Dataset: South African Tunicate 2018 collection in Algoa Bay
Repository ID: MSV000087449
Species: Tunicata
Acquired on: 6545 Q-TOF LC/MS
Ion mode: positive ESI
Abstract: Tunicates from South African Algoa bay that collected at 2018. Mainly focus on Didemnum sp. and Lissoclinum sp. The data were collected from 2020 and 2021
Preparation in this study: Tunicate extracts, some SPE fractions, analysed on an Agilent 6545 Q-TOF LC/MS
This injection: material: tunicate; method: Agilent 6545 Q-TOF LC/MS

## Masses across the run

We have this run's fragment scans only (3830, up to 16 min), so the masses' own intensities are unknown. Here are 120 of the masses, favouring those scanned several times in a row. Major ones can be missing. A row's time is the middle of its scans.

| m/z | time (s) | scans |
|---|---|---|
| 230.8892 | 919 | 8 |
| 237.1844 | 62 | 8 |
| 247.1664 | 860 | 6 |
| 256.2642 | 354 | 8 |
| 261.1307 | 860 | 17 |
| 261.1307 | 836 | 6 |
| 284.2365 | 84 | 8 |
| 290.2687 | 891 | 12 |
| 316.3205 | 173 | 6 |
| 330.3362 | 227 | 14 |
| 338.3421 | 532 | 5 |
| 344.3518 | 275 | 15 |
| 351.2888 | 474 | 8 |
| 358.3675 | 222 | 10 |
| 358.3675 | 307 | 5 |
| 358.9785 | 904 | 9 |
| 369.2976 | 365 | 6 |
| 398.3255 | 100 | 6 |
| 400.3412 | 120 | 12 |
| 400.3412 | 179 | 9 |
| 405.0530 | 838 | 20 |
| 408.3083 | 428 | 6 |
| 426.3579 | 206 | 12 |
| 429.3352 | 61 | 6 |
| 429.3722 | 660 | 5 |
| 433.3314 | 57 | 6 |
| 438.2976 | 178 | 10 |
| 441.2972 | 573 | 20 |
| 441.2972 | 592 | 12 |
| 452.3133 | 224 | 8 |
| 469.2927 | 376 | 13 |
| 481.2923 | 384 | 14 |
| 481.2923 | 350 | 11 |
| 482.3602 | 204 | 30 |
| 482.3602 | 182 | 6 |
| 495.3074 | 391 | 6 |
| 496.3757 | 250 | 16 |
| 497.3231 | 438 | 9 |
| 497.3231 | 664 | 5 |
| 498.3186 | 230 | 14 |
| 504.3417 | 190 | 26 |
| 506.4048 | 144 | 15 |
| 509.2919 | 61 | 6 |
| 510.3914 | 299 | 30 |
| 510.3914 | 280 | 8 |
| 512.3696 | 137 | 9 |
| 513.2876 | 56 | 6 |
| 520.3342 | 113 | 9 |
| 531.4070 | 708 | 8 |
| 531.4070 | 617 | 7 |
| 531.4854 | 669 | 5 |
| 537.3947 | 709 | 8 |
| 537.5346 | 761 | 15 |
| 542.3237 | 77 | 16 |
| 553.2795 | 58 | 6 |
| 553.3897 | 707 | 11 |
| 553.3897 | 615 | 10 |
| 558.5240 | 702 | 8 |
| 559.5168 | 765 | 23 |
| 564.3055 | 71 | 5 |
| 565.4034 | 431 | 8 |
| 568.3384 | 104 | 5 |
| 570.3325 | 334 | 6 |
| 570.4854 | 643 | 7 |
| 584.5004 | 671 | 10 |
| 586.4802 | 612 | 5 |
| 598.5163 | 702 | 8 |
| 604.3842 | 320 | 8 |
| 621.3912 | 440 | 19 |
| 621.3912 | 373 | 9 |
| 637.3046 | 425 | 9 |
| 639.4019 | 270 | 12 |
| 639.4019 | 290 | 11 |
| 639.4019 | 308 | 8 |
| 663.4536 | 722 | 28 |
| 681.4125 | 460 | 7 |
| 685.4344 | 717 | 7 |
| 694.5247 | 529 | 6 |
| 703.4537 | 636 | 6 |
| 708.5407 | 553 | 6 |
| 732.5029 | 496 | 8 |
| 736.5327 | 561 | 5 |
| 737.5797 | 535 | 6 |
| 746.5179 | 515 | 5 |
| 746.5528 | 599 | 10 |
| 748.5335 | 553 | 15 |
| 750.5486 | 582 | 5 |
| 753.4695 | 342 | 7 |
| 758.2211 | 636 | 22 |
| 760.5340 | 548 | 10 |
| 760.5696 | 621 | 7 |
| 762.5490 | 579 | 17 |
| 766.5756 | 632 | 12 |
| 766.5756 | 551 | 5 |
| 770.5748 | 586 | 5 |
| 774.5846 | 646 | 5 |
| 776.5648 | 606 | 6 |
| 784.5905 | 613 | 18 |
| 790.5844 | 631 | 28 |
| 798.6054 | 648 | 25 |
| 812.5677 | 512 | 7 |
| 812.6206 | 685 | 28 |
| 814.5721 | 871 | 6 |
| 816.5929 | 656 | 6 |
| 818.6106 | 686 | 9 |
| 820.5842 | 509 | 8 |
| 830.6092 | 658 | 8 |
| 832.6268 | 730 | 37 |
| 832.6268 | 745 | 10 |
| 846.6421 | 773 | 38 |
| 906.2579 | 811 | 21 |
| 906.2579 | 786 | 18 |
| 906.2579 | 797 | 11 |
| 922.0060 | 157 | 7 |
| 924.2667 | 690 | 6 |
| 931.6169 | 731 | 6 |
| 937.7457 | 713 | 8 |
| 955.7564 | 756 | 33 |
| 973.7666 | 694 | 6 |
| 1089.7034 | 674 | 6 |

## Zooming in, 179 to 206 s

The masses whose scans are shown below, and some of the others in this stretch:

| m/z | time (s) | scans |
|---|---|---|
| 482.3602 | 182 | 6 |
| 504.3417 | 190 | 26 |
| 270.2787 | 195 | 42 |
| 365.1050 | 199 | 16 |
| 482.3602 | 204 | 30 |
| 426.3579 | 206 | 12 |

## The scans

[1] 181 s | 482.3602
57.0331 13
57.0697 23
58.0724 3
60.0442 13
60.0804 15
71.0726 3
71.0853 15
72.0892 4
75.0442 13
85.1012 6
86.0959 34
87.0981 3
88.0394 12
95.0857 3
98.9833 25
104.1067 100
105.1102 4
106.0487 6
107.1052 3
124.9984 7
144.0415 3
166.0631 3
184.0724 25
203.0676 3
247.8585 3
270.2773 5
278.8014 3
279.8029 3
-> Fragment formulas: 184.0724 C5H15NO4P+, 104.1067 C5H14NO+, 86.0959 C5H12N+, 57.0697 C4H9+. Tentative: LPC O-16:0 (C24H52NO6P, [M+H]+).

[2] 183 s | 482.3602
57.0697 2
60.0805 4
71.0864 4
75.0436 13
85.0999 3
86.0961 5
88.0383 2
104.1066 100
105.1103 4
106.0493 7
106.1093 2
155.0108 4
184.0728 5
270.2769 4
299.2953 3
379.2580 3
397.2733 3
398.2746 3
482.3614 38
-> Tentative: LPC O-16:0 (C24H52NO6P, [M+H]+). Branching and the place of the chain on the backbone are not determined.

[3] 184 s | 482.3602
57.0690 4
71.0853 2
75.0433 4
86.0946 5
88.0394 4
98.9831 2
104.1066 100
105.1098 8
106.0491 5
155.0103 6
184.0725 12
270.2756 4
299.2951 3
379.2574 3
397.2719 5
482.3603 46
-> Characteristic ions: 184.0725 phosphocholine head group, 104.1066 choline. [M+H]+ of C24H52NO6P. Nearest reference: LPC O-16:0; the fit is partial. The spectrum gives chain length, not branching or attachment site.

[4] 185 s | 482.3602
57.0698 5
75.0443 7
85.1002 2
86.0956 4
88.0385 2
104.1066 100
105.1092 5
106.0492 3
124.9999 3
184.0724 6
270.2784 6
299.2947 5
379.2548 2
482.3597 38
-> Fragment formulas: 184.0724 C5H15NO4P+, 104.1066 C5H14NO+, 75.0443 C3H7O2+. Lipid LPC O-16:0 (C24H52NO6P, [M+H]+), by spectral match. Ambiguous: PC O-16:0 fits too.

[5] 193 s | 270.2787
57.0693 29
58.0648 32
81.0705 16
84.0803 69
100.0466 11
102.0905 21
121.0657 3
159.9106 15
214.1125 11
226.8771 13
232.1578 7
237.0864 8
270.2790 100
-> Composition C17H36NO+; not identified further.

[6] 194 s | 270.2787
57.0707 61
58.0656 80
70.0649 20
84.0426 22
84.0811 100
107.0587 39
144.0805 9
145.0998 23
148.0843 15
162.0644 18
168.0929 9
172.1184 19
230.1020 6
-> Likely formula C17H35NO ([M+H]+, ion C17H36NO+).

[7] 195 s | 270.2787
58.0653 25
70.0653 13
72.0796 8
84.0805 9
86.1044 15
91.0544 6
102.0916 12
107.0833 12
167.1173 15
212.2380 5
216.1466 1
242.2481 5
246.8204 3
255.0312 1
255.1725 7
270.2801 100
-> Best ion formula, uncertain: C17H36NO+.

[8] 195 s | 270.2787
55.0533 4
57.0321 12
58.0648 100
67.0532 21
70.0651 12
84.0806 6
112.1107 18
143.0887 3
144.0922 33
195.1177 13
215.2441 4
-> Peaks explained: 84.0806 C5H10N+, 70.0651 C4H8N+, 58.0648 C3H8N+, 55.0533 C4H7+. Best ion formula, uncertain: C17H36NO+.

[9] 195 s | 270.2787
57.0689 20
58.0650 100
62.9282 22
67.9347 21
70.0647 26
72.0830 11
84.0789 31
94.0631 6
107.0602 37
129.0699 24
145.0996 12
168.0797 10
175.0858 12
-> Best ion formula, uncertain: C17H36NO+.

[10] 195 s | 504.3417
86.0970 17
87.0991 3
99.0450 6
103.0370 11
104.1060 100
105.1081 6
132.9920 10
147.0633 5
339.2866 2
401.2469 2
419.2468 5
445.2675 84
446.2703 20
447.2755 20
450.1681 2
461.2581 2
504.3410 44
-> Tentatively the lipid LPC O-16:0 (C24H52NO6P, [M+Na]+). This scan alone may not settle the call.

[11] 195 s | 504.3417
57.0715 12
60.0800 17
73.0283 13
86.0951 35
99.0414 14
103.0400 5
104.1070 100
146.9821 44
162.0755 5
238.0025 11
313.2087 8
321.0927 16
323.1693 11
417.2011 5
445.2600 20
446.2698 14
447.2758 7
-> Tentatively the lipid LPC O-16:0 (C24H52NO6P, [M+Na]+).

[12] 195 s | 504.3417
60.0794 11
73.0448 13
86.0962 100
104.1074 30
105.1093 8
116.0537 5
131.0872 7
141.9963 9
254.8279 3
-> Fragments: 104.1074 C5H14NO+, 86.0962 C5H12N+. Tentatively the lipid LPC O-16:0 (C24H52NO6P, [M+Na]+).

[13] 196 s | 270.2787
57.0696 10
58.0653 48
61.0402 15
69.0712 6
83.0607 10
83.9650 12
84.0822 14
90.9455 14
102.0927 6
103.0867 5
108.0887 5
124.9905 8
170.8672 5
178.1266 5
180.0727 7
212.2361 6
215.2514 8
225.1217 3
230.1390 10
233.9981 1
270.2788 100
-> Composition C17H36NO+; not identified further. This scan alone may not settle the call.

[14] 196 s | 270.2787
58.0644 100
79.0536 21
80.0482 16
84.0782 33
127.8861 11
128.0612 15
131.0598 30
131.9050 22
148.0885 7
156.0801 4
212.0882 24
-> Composition C17H36NO+; not identified further. This scan alone may not settle the call.

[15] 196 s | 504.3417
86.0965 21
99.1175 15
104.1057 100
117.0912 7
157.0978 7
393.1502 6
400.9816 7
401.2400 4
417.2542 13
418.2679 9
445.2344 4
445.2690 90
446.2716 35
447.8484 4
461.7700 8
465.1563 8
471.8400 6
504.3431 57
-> Composition C24H52NNaO6P+; not identified further. This scan alone may not settle the call.

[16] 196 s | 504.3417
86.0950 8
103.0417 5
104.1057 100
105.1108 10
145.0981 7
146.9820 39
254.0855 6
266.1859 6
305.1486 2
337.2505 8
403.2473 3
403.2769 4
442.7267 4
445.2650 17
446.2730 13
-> Composition C24H52NNaO6P+; not identified further. This scan alone may not settle the call.

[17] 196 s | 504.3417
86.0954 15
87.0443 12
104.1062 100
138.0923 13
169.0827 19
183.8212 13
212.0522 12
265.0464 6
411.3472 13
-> Tentatively the lipid LPC O-16:0 (C24H52NO6P, [M+Na]+).

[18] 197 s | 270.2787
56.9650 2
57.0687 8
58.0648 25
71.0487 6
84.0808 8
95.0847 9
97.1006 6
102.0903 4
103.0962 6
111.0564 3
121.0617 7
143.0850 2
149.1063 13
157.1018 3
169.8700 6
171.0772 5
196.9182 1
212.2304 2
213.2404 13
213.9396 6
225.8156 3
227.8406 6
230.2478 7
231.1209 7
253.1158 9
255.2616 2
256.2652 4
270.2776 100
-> Likely formula C17H35NO ([M+H]+, ion C17H36NO+).

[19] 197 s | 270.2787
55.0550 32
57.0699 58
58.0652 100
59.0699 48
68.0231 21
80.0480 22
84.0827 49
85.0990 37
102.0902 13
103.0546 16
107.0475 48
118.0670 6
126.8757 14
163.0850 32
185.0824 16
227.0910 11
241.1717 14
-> Composition C17H36NO+; not identified further. Much of the strong signal is not assigned to this ion.

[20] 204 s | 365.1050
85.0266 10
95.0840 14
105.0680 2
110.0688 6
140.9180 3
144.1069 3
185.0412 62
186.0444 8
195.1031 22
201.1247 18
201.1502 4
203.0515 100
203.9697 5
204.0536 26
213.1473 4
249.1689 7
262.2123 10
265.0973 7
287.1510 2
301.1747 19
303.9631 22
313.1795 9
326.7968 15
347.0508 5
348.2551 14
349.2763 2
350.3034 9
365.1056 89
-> Composition C12H22NaO11+; not identified further.

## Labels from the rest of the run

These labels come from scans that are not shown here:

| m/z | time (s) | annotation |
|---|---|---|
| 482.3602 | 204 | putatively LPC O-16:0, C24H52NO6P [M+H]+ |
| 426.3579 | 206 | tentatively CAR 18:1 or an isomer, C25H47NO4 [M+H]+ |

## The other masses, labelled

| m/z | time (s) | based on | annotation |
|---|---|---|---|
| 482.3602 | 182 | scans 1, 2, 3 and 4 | putatively LPC O-16:0 or an isomer, C24H52NO6P [M+H]+ |
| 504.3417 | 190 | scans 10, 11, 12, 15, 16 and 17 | tentatively LPC O-16:0, C24H52NO6P [M+Na]+ |
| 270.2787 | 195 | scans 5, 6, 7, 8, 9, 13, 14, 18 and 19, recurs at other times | probably C17H35NO [M+H]+ (perhaps background, or a peak's tail) |
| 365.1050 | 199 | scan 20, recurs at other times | C12H22NaO11+ (perhaps background, or a peak's tail) |